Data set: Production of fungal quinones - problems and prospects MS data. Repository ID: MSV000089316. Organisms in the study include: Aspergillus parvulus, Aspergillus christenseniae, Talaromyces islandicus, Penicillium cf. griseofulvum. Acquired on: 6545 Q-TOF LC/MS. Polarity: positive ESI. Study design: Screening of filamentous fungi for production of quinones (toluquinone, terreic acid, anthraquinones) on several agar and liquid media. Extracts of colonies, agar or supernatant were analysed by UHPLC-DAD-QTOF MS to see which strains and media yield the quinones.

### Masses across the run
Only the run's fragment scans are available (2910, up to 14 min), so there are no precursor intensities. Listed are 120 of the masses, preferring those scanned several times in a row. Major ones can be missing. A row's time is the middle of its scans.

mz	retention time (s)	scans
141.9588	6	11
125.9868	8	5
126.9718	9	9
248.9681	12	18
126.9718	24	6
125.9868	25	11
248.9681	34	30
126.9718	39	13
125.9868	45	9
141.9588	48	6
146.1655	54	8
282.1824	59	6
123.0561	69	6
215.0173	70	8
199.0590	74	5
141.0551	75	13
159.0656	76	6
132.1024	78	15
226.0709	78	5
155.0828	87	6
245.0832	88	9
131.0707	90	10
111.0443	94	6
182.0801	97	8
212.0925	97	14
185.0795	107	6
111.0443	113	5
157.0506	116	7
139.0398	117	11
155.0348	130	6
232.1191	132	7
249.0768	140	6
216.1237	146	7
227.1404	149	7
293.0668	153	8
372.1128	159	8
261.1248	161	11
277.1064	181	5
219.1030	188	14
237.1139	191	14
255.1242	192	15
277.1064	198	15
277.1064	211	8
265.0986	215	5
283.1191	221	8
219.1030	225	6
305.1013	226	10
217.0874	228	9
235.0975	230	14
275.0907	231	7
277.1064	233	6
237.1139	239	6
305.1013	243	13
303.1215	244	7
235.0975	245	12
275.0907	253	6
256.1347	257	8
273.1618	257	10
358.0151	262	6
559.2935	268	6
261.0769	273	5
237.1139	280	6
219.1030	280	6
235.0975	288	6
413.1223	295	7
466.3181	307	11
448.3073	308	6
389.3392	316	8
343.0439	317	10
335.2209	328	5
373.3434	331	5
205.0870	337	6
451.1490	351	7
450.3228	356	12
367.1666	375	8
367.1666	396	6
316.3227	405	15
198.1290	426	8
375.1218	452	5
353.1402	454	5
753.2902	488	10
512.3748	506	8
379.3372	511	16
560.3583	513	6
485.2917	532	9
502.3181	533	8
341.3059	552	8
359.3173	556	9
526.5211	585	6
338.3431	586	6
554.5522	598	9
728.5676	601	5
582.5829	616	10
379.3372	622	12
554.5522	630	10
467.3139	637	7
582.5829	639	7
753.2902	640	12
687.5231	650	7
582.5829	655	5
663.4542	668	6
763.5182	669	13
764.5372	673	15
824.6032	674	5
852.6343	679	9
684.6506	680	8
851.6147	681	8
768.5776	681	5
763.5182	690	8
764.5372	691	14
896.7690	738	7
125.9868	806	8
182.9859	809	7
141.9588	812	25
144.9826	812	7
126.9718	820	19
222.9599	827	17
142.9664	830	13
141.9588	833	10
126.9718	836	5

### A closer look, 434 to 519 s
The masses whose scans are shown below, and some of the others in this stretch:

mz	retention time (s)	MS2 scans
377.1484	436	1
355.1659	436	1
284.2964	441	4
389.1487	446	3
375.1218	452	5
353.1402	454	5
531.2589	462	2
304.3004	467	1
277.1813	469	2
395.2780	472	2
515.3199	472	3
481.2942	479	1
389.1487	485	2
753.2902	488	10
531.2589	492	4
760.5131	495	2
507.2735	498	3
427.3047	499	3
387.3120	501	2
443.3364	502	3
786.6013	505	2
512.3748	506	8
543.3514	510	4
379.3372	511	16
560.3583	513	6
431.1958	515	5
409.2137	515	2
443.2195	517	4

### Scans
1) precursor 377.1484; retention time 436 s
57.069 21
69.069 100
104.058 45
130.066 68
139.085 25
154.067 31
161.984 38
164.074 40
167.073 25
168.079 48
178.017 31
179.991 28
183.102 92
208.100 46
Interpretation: Ion formula C20H22N2NaO4+; adduct and structure open. Another ion of the same compound would help confirm this.

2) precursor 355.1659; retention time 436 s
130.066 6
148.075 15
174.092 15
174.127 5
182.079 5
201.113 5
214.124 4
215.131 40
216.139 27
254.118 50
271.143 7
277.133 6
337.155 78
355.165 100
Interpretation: [M+H]+ of C20H22N2O4; best candidate, uncertain: Asperorydine H, CNc1cccc2c1C(=O)C1C3C(O)=C(C(C)=O)C(=O)N3C(C)(C)C1C2.
Assigned peaks: 355.165: C20H23N2O4+ (precursor); 337.155: C20H21N2O3+ (loss of H2O); 277.133: C18H17N2O+ (loss of C2H6O3); 271.143: C16H19N2O2+ (loss of C4H4O2); 254.118: C16H16NO2+ (loss of C4H7NO2); 215.131: C14H17NO+•; 174.127: C12H16N+ (loss of C8H7NO4); 174.092: C11H12NO+ (loss of C9H11NO3); 148.075: C9H10NO+
Possible structures for C20H22N2O4 [M+H]+ (probability): Asperorydine H, CNc1cccc2c1C(=O)C1C3C(O)=C(C(C)=O)C(=O)N3C(C)(C)C1C2: 65%; not listed: 35%

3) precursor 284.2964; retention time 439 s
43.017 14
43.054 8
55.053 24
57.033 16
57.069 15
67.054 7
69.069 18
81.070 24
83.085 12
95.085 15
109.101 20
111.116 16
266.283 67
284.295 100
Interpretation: Ion C18H38NO+, likely [M+H]+ of C18H37NO; structure open.
Assigned peaks: 284.295: C18H38NO+ (precursor); 266.283: C18H36N+ (loss of H2O); 111.116: C8H15+ (loss of C10H23NO); 109.101: C8H13+; 95.085: C7H11+; 83.085: C6H11+; 81.070: C6H9+; 69.069: C5H9+; 67.054: C5H7+; 57.069: C4H9+; 57.033: C3H5O+; 55.053: C4H7+; 43.054: C3H7+; 43.017: C2H3O+

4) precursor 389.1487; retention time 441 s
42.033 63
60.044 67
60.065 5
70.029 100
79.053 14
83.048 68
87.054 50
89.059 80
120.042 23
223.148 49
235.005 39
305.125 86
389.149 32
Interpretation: Ion C21H22N2NaO4+, likely [M+Na]+ of C21H22N2O4; structure open. Another ion of the same compound would help confirm this.
Assigned peaks: 389.149: C21H22N2NaO4+ (precursor); 305.125: C17H18N2NaO2+ (loss of C4H4O2); 223.148: C17H19+ (loss of C4H3N2NaO4); 120.042: C5H7NNaO+; 87.054: C3H7N2O+; 83.048: C5H7O+; 79.053: C6H7+; 70.029: C3H4NO+; 60.044: C2H6NO+; 42.033: C2H4N+

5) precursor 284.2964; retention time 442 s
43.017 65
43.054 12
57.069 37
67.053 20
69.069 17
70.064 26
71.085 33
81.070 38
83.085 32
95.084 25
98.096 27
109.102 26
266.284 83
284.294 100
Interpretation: Ion C18H38NO+, likely [M+H]+ of C18H37NO; structure open.
Assigned peaks: 284.294: C18H38NO+ (precursor); 266.284: C18H36N+ (loss of H2O); 109.102: C8H13+; 98.096: C6H12N+ (loss of C12H26O); 83.085: C6H11+; 81.070: C6H9+; 71.085: C5H11+; 70.064: C4H8N+; 69.069: C5H9+; 67.053: C5H7+; 57.069: C4H9+; 43.054: C3H7+; 43.017: C2H3O+

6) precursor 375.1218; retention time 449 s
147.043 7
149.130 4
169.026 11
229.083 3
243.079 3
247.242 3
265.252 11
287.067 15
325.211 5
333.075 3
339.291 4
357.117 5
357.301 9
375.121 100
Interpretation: Tentative composition C21H20NaO5+.

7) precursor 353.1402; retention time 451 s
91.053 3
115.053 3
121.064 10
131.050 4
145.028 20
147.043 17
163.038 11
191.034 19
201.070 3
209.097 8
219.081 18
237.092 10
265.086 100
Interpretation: Ion formula C21H21O5+; adduct and structure open.
Assigned peaks: 265.086: C17H13O3+ (loss of C4H8O2); 237.092: C16H13O2+ (loss of C5H8O3); 219.081: C16H11O+ (loss of C5H10O4); 209.097: C15H13O+ (loss of C6H8O4); 191.034: C10H7O4+ (loss of C11H14O); 163.038: C9H7O3+ (loss of C12H14O2); 147.043: C9H7O2+; 145.028: C9H5O2+; 121.064: C8H9O+

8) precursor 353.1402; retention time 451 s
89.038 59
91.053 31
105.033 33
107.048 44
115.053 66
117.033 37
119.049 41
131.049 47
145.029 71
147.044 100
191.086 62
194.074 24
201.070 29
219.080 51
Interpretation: Ion formula C21H21O5+; adduct and structure open.
Assigned peaks: 219.080: C16H11O+ (loss of C5H10O4); 201.070: C16H9+ (loss of C5H12O5); 191.086: C15H11+ (loss of C6H10O5); 147.044: C9H7O2+; 145.029: C9H5O2+; 131.049: C9H7O+; 119.049: C8H7O+; 117.033: C8H5O+; 115.053: C9H7+; 107.048: C7H7O+; 105.033: C7H5O+; 91.053: C7H7+; 89.038: C7H5+

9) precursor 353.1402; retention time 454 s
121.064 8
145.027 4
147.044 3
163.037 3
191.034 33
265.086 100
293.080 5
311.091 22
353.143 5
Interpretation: Tentative composition C21H21O5+.
Assigned peaks: 311.091: C18H15O5+ (loss of C3H6); 293.080: C18H13O4+ (loss of C3H8O); 265.086: C17H13O3+ (loss of C4H8O2); 191.034: C10H7O4+ (loss of C11H14O); 121.064: C8H9O+

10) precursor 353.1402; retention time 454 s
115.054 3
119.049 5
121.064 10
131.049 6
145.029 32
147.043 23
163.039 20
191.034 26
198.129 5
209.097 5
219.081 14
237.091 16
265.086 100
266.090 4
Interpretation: Ion C21H21O5+, likely [M+H]+ of C21H20O5; structure open.
Assigned peaks: 265.086: C17H13O3+ (loss of C4H8O2); 237.091: C16H13O2+ (loss of C5H8O3); 191.034: C10H7O4+ (loss of C11H14O); 163.039: C9H7O3+ (loss of C12H14O2); 147.043: C9H7O2+; 145.029: C9H5O2+; 131.049: C9H7O+; 121.064: C8H9O+; 119.049: C8H7O+
Possible structures for C21H20O5 [M+H]+ (probability): Flavipesin A, CCCOC(=O)C1(Cc2ccccc2)OC(=O)C(O)=C1c1ccccc1: 11%; CC(C)OC(=O)C(Cc1ccccc1)c1c(O)c2ccccc2oc1=O: 7%; CC(C)OC(=O)C1(Cc2ccccc2)OC(=O)C(O)=C1c1ccccc1 (in silico): 4%; CC(C)OC(=O)C1(Cc2ccccc2)OC(=O)C(=Cc2ccccc2)O1 (in silico): 4%; not listed: 74%

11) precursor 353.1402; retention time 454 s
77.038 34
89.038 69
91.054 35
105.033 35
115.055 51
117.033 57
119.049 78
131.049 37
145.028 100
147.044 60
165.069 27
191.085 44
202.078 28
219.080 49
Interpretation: Ion C21H21O5+, likely [M+H]+ of C21H20O5; structure open.
Assigned peaks: 219.080: C16H11O+ (loss of C5H10O4); 191.085: C15H11+ (loss of C6H10O5); 165.069: C13H9+ (loss of C8H12O5); 147.044: C9H7O2+; 145.028: C9H5O2+; 131.049: C9H7O+; 119.049: C8H7O+; 117.033: C8H5O+; 115.055: C9H7+; 105.033: C7H5O+; 91.054: C7H7+; 89.038: C7H5+; 77.038: C6H5+

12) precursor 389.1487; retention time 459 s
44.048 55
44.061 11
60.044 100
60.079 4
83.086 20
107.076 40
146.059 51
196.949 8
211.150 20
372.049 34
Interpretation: Ion formula C21H22N2NaO4+; adduct and structure open. Another ion of the same compound would help confirm this.
Assigned peaks: 146.059: C9H8NO+; 83.086: C6H11+; 60.044: C2H6NO+

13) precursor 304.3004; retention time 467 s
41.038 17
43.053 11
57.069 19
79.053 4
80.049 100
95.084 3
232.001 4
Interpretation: Cetylpyridinium, CCCCCCCCCCCCCCCC[n+]1ccccc1 or a close isomer (C21H38N, [M]+). Class: Pyridines and derivatives.
Assigned peaks: 80.049: C5H6N+; 57.069: C4H9+; 43.053: C3H7+; 41.038: C3H5+

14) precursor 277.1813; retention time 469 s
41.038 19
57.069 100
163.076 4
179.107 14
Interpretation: Ion C17H25O3+, likely [M+H]+ of C17H24O3; structure open.
Assigned peaks: 179.107: C11H15O2+ (loss of C6H10O); 57.069: C4H9+; 41.038: C3H5+
Possible structures for C17H24O3 [M+H]+ (probability): (2,6-ditert-butyl-4-formylphenyl) acetate, CC(=O)Oc1c(C(C)(C)C)cc(C=O)cc1C(C)(C)C: 14%; 6,8-ditert-butyl-2-hydroxy-2,3-dihydrochromen-4-one, CC(C)(C)c1cc2c(c(C(C)(C)C)c1)OC(O)CC2=O: 3%; not listed: 83%

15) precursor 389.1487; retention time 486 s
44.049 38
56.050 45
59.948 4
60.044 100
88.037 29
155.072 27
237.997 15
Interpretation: Tentative composition C21H22N2NaO4+. Another ion of the same compound would help confirm this.
Assigned peaks: 155.072: C11H9N+•; 60.044: C2H6NO+; 56.050: C3H6N+; 44.049: C2H6N+

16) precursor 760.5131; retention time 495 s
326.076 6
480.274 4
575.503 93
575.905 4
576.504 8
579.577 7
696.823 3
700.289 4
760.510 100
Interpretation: phosphatidylserine; PS 34:2; C40H74NO10P; [M+H]+.
Assigned peaks: 760.510: C40H75NO10P+ (precursor); 575.503: C37H67O4+ (loss of C3H8NO6P)

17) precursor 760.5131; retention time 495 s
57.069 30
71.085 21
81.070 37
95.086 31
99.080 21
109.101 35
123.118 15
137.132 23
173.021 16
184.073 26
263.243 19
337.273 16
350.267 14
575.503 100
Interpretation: [M+H]+ of PS 34:2, C40H74NO10P (rule-based lipid annotation).
Assigned peaks: 575.503: C37H67O4+ (loss of C3H8NO6P); 350.267: C21H36NO3+; 337.273: C21H37O3+; 137.132: C10H17+; 109.101: C8H13+; 99.080: C6H11O+; 95.086: C7H11+; 81.070: C6H9+; 71.085: C5H11+; 57.069: C4H9+

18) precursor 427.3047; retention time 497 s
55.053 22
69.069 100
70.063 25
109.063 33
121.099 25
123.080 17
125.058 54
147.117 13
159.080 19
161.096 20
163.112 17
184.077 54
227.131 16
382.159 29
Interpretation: Small ions: 163.112 C11H15O+, 69.069 C5H9+.

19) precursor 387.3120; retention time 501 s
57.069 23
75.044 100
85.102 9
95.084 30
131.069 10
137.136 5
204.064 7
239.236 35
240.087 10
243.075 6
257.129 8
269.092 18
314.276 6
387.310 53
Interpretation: Tentative composition C22H43O5+.
Assigned peaks: 387.310: C22H43O5+ (precursor); 239.236: C16H31O+ (loss of C6H12O4); 85.102: C6H13+; 75.044: C3H7O2+; 57.069: C4H9+

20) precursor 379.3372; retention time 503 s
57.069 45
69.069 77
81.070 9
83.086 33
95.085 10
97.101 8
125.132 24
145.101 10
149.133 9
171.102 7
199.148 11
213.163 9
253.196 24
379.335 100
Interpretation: Ion formula C28H43+; adduct and structure open. Class: Steroids and steroid derivatives.
Assigned peaks: 379.335: C28H43+ (precursor); 253.196: C19H25+ (loss of C9H18); 213.163: C16H21+ (loss of C12H22); 199.148: C15H19+ (loss of C13H24); 145.101: C11H13+; 125.132: C9H17+; 97.101: C7H13+; 95.085: C7H11+; 83.086: C6H11+; 81.070: C6H9+; 69.069: C5H9+; 57.069: C4H9+
Possible structures (probability): Ergosterol, CC(C)C(C)C=CC(C)C1CCC2C3=CC=C4CC(O)CCC4(C)C3CCC21C as [M+H-H2O]+: 26%; CC(C)C(C)C=CC(C)C1CCC2C3C(O)C=C4CC(O)CCC4(C)C3CCC12C as [M+H-2H2O]+: 8%; CC1=C(C=CC2=CCCC3(C)C2CCC3C(C)C=CC(C)C(C)C)CC(O)CC1 as [M+H-H2O]+: 4%; ergosta-7,22-diene-3beta,6beta-diol, CC(C)C(C)C=CC(C)C1CCC2C3=CC(O)C4CC(O)CCC4(C)C3CCC21C as [M+H-2H2O]+: 3%; not listed: 59%

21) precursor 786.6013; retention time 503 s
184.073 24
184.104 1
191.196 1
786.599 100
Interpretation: PC 36:2, C44H84NO8P, [M+H]+; phosphatidylcholine by its class-specific fragments.
Assigned peaks: 786.599: C44H85NO8P+ (precursor); 184.073: C5H15NO4P+

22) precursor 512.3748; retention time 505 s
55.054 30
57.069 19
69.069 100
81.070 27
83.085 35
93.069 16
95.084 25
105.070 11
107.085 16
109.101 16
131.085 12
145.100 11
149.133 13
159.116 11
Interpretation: Ion formula C32H50NO4+; adduct and structure open. Class: Steroids and steroid derivatives.
Assigned peaks: 159.116: C12H15+; 149.133: C11H17+; 145.100: C11H13+; 131.085: C10H11+; 109.101: C8H13+; 107.085: C8H11+; 105.070: C8H9+; 93.069: C7H9+; 83.085: C6H11+; 81.070: C6H9+; 69.069: C5H9+; 57.069: C4H9+; 55.054: C4H7+

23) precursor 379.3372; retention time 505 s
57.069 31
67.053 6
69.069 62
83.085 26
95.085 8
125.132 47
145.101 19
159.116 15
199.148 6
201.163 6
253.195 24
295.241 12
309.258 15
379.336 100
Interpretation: Ion formula C28H43+; adduct and structure open. Class: Steroids and steroid derivatives.
Assigned peaks: 379.336: C28H43+ (precursor); 309.258: C23H33+ (loss of C5H10); 295.241: C22H31+ (loss of C6H12); 253.195: C19H25+ (loss of C9H18); 201.163: C15H21+ (loss of C13H22); 199.148: C15H19+ (loss of C13H24); 159.116: C12H15+; 145.101: C11H13+; 125.132: C9H17+; 95.085: C7H11+; 83.085: C6H11+; 69.069: C5H9+; 67.053: C5H7+; 57.069: C4H9+
Possible structures (probability): Ergosterol, CC(C)C(C)C=CC(C)C1CCC2C3=CC=C4CC(O)CCC4(C)C3CCC21C as [M+H-H2O]+: 26%; CC(C)C(C)C=CC(C)C1CCC2C3C(O)C=C4CC(O)CCC4(C)C3CCC12C as [M+H-2H2O]+: 8%; CC1=C(C=CC2=CCCC3(C)C2CCC3C(C)C=CC(C)C(C)C)CC(O)CC1 as [M+H-H2O]+: 4%; ergosta-7,22-diene-3beta,6beta-diol, CC(C)C(C)C=CC(C)C1CCC2C3=CC(O)C4CC(O)CCC4(C)C3CCC21C as [M+H-2H2O]+: 3%; not listed: 59%

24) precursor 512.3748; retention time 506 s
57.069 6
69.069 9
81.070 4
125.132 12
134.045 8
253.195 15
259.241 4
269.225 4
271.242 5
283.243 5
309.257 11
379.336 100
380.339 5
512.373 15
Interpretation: Ion formula C32H50NO4+; adduct and structure open. Class: Steroids and steroid derivatives.
Assigned peaks: 512.373: C32H50NO4+ (precursor); 379.336: C28H43+ (loss of C4H7NO4); 309.257: C23H33+; 283.243: C21H31+; 271.242: C20H31+; 253.195: C19H25+; 134.045: C4H8NO4+; 125.132: C9H17+; 81.070: C6H9+; 69.069: C5H9+; 57.069: C4H9+

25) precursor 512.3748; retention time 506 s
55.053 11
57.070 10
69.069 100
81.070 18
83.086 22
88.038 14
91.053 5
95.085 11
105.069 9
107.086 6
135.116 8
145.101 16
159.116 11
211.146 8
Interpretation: Ion formula C32H50NO4+; adduct and structure open. Class: Steroids and steroid derivatives.
Assigned peaks: 159.116: C12H15+; 145.101: C11H13+; 135.116: C10H15+; 107.086: C8H11+; 105.069: C8H9+; 95.085: C7H11+; 91.053: C7H7+; 88.038: C3H6NO2+; 83.086: C6H11+; 81.070: C6H9+; 69.069: C5H9+; 57.070: C4H9+; 55.053: C4H7+
Possible structures for C32H49NO4 [M+H]+ (probability): 1-(ergostan-3beta-yl)-aspartate, CC(C)C(C)C=CC(C)C1CCC2C3=CC=C4CC(OC(=O)C(N)CC(=O)O)CCC4(C)C3CCC21C: 37%; not listed: 63%

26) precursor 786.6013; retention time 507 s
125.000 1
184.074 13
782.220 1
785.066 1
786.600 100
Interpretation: Tentative composition C44H85NO8P+. Class: Glycerophospholipids.
Assigned peaks: 786.600: C44H85NO8P+ (precursor); 184.074: C5H15NO4P+; 125.000: C2H6O4P+

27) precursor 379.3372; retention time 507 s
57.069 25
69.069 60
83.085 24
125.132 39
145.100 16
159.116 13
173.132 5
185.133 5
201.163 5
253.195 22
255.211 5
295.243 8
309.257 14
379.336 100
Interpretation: Ion formula C28H43+; adduct and structure open. Class: Steroids and steroid derivatives.
Assigned peaks: 379.336: C28H43+ (precursor); 309.257: C23H33+ (loss of C5H10); 295.243: C22H31+ (loss of C6H12); 255.211: C19H27+ (loss of C9H16); 253.195: C19H25+ (loss of C9H18); 201.163: C15H21+ (loss of C13H22); 185.133: C14H17+ (loss of C14H26); 173.132: C13H17+; 159.116: C12H15+; 145.100: C11H13+; 125.132: C9H17+; 83.085: C6H11+; 69.069: C5H9+; 57.069: C4H9+
Possible structures (probability): Ergosterol, CC(C)C(C)C=CC(C)C1CCC2C3=CC=C4CC(O)CCC4(C)C3CCC21C as [M+H-H2O]+: 26%; CC(C)C(C)C=CC(C)C1CCC2C3C(O)C=C4CC(O)CCC4(C)C3CCC12C as [M+H-2H2O]+: 8%; CC1=C(C=CC2=CCCC3(C)C2CCC3C(C)C=CC(C)C(C)C)CC(O)CC1 as [M+H-H2O]+: 4%; ergosta-7,22-diene-3beta,6beta-diol, CC(C)C(C)C=CC(C)C1CCC2C3=CC(O)C4CC(O)CCC4(C)C3CCC21C as [M+H-2H2O]+: 3%; not listed: 59%

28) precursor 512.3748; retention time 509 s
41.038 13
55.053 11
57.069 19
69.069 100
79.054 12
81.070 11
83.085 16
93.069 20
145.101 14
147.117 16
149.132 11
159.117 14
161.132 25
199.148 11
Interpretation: Ion formula C32H50NO4+; adduct and structure open. Class: Steroids and steroid derivatives.
Assigned peaks: 199.148: C15H19+; 161.132: C12H17+; 159.117: C12H15+; 149.132: C11H17+; 147.117: C11H15+; 145.101: C11H13+; 93.069: C7H9+; 83.085: C6H11+; 81.070: C6H9+; 79.054: C6H7+; 69.069: C5H9+; 57.069: C4H9+; 55.053: C4H7+; 41.038: C3H5+

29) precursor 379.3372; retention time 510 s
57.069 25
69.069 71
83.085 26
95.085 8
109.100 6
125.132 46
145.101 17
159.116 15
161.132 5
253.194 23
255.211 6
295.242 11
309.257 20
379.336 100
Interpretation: Ion formula C28H43+; adduct and structure open. Class: Steroids and steroid derivatives.
Assigned peaks: 379.336: C28H43+ (precursor); 309.257: C23H33+ (loss of C5H10); 295.242: C22H31+ (loss of C6H12); 255.211: C19H27+ (loss of C9H16); 253.194: C19H25+ (loss of C9H18); 161.132: C12H17+; 159.116: C12H15+; 145.101: C11H13+; 125.132: C9H17+; 109.100: C8H13+; 95.085: C7H11+; 83.085: C6H11+; 69.069: C5H9+; 57.069: C4H9+
Possible structures (probability): Ergosterol, CC(C)C(C)C=CC(C)C1CCC2C3=CC=C4CC(O)CCC4(C)C3CCC21C as [M+H-H2O]+: 26%; CC(C)C(C)C=CC(C)C1CCC2C3C(O)C=C4CC(O)CCC4(C)C3CCC12C as [M+H-2H2O]+: 8%; CC1=C(C=CC2=CCCC3(C)C2CCC3C(C)C=CC(C)C(C)C)CC(O)CC1 as [M+H-H2O]+: 4%; ergosta-7,22-diene-3beta,6beta-diol, CC(C)C(C)C=CC(C)C1CCC2C3=CC(O)C4CC(O)CCC4(C)C3CCC21C as [M+H-2H2O]+: 3%; not listed: 59%

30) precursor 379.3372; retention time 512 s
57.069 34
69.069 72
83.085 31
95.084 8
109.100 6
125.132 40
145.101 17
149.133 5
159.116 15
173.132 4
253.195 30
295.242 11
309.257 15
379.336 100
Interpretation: Ion formula C28H43+; adduct and structure open. Class: Steroids and steroid derivatives.
Assigned peaks: 379.336: C28H43+ (precursor); 309.257: C23H33+ (loss of C5H10); 295.242: C22H31+ (loss of C6H12); 253.195: C19H25+ (loss of C9H18); 173.132: C13H17+; 159.116: C12H15+; 149.133: C11H17+; 145.101: C11H13+; 125.132: C9H17+; 109.100: C8H13+; 83.085: C6H11+; 69.069: C5H9+; 57.069: C4H9+
Possible structures (probability): Ergosterol, CC(C)C(C)C=CC(C)C1CCC2C3=CC=C4CC(O)CCC4(C)C3CCC21C as [M+H-H2O]+: 26%; CC(C)C(C)C=CC(C)C1CCC2C3C(O)C=C4CC(O)CCC4(C)C3CCC12C as [M+H-2H2O]+: 8%; CC1=C(C=CC2=CCCC3(C)C2CCC3C(C)C=CC(C)C(C)C)CC(O)CC1 as [M+H-H2O]+: 4%; ergosta-7,22-diene-3beta,6beta-diol, CC(C)C(C)C=CC(C)C1CCC2C3=CC(O)C4CC(O)CCC4(C)C3CCC21C as [M+H-2H2O]+: 3%; not listed: 59%

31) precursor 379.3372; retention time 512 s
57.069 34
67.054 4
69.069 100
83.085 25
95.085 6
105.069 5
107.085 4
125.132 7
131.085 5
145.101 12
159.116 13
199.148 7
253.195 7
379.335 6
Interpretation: Ion formula C28H43+; adduct and structure open. Class: Steroids and steroid derivatives.
Assigned peaks: 379.335: C28H43+ (precursor); 253.195: C19H25+ (loss of C9H18); 199.148: C15H19+ (loss of C13H24); 159.116: C12H15+; 145.101: C11H13+; 131.085: C10H11+; 125.132: C9H17+; 107.085: C8H11+; 105.069: C8H9+; 95.085: C7H11+; 83.085: C6H11+; 69.069: C5H9+; 67.054: C5H7+; 57.069: C4H9+
Possible structures (probability): Ergosterol, CC(C)C(C)C=CC(C)C1CCC2C3=CC=C4CC(O)CCC4(C)C3CCC21C as [M+H-H2O]+: 26%; CC(C)C(C)C=CC(C)C1CCC2C3C(O)C=C4CC(O)CCC4(C)C3CCC12C as [M+H-2H2O]+: 8%; CC1=C(C=CC2=CCCC3(C)C2CCC3C(C)C=CC(C)C(C)C)CC(O)CC1 as [M+H-H2O]+: 4%; ergosta-7,22-diene-3beta,6beta-diol, CC(C)C(C)C=CC(C)C1CCC2C3=CC(O)C4CC(O)CCC4(C)C3CCC21C as [M+H-2H2O]+: 3%; not listed: 59%

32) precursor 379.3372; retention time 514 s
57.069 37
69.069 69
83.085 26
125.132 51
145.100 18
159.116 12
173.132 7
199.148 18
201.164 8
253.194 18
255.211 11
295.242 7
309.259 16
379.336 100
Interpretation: Ion formula C28H43+; adduct and structure open. Class: Steroids and steroid derivatives.
Assigned peaks: 379.336: C28H43+ (precursor); 295.242: C22H31+ (loss of C6H12); 255.211: C19H27+ (loss of C9H16); 253.194: C19H25+ (loss of C9H18); 199.148: C15H19+ (loss of C13H24); 173.132: C13H17+; 159.116: C12H15+; 145.100: C11H13+; 125.132: C9H17+; 83.085: C6H11+; 69.069: C5H9+; 57.069: C4H9+
Possible structures (probability): Ergosterol, CC(C)C(C)C=CC(C)C1CCC2C3=CC=C4CC(O)CCC4(C)C3CCC21C as [M+H-H2O]+: 26%; CC(C)C(C)C=CC(C)C1CCC2C3C(O)C=C4CC(O)CCC4(C)C3CCC12C as [M+H-2H2O]+: 8%; CC1=C(C=CC2=CCCC3(C)C2CCC3C(C)C=CC(C)C(C)C)CC(O)CC1 as [M+H-H2O]+: 4%; ergosta-7,22-diene-3beta,6beta-diol, CC(C)C(C)C=CC(C)C1CCC2C3=CC(O)C4CC(O)CCC4(C)C3CCC21C as [M+H-2H2O]+: 3%; not listed: 59%

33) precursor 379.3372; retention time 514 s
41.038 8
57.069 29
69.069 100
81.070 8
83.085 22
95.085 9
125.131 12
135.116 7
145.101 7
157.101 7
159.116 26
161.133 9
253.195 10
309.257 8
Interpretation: Ion formula C28H43+; adduct and structure open. Class: Steroids and steroid derivatives.
Assigned peaks: 309.257: C23H33+ (loss of C5H10); 253.195: C19H25+ (loss of C9H18); 159.116: C12H15+; 157.101: C12H13+; 145.101: C11H13+; 135.116: C10H15+; 125.131: C9H17+; 95.085: C7H11+; 83.085: C6H11+; 81.070: C6H9+; 69.069: C5H9+; 57.069: C4H9+; 41.038: C3H5+
Possible structures (probability): Ergosterol, CC(C)C(C)C=CC(C)C1CCC2C3=CC=C4CC(O)CCC4(C)C3CCC21C as [M+H-H2O]+: 26%; CC(C)C(C)C=CC(C)C1CCC2C3C(O)C=C4CC(O)CCC4(C)C3CCC12C as [M+H-2H2O]+: 8%; CC1=C(C=CC2=CCCC3(C)C2CCC3C(C)C=CC(C)C(C)C)CC(O)CC1 as [M+H-H2O]+: 4%; ergosta-7,22-diene-3beta,6beta-diol, CC(C)C(C)C=CC(C)C1CCC2C3=CC(O)C4CC(O)CCC4(C)C3CCC21C as [M+H-2H2O]+: 3%; not listed: 59%

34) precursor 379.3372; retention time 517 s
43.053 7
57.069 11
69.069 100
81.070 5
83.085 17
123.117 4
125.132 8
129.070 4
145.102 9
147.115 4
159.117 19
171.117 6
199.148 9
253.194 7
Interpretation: Ion formula C28H43+; adduct and structure open. Class: Steroids and steroid derivatives.
Assigned peaks: 253.194: C19H25+ (loss of C9H18); 199.148: C15H19+ (loss of C13H24); 159.117: C12H15+; 145.102: C11H13+; 129.070: C10H9+; 125.132: C9H17+; 123.117: C9H15+; 83.085: C6H11+; 81.070: C6H9+; 69.069: C5H9+; 57.069: C4H9+; 43.053: C3H7+
Possible structures (probability): Ergosterol, CC(C)C(C)C=CC(C)C1CCC2C3=CC=C4CC(O)CCC4(C)C3CCC21C as [M+H-H2O]+: 26%; CC(C)C(C)C=CC(C)C1CCC2C3C(O)C=C4CC(O)CCC4(C)C3CCC12C as [M+H-2H2O]+: 8%; CC1=C(C=CC2=CCCC3(C)C2CCC3C(C)C=CC(C)C(C)C)CC(O)CC1 as [M+H-H2O]+: 4%; ergosta-7,22-diene-3beta,6beta-diol, CC(C)C(C)C=CC(C)C1CCC2C3=CC(O)C4CC(O)CCC4(C)C3CCC21C as [M+H-2H2O]+: 3%; not listed: 59%

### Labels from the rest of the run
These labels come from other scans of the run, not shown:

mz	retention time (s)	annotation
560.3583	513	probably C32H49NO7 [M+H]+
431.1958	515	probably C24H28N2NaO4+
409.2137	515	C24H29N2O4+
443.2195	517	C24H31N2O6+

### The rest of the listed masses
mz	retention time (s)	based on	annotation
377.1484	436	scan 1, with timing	probably [M+Na]+ of the molecule that gives 355.1659 (tentatively Asperorydine H)
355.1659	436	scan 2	tentatively Asperorydine H, C20H22N2O4 [M+H]+
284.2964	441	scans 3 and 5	probably C18H37NO [M+H]+
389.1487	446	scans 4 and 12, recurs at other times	probably C21H22N2O4 [M+Na]+ (perhaps background, or a peak's tail)
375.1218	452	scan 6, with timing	probably [M+Na]+ of the molecule that gives 353.1402 (C21H20O5)
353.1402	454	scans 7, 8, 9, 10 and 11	probably C21H20O5 [M+H]+
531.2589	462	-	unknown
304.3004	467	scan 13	Cetylpyridinium or an isomer, C21H38N [M]+, usually a lab contaminant
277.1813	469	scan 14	probably C17H24O3 [M+H]+
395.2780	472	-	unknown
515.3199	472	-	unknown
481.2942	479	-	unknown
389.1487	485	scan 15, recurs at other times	tentatively C21H22N2NaO4+ (perhaps background, or a peak's tail)
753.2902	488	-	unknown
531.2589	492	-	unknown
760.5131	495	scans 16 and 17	PS 34:2, C40H74NO10P [M+H]+
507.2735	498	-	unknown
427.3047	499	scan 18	unknown
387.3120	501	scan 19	tentatively C22H43O5+
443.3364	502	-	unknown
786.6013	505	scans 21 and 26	PC 36:2, C44H84NO8P [M+H]+
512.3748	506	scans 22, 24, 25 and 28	C32H50NO4+
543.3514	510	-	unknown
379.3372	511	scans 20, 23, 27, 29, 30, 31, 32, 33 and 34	C28H43+

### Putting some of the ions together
- At 436 s, 2 masses probably come from one molecule, tentatively Asperorydine H (C20H22N2O4): 355.1659 [M+H]+ and 377.1484 [M+Na]+.
- At 454 s, 2 masses probably come from one molecule, C21H20O5: 353.1402 [M+H]+ and 375.1218 [M+Na]+.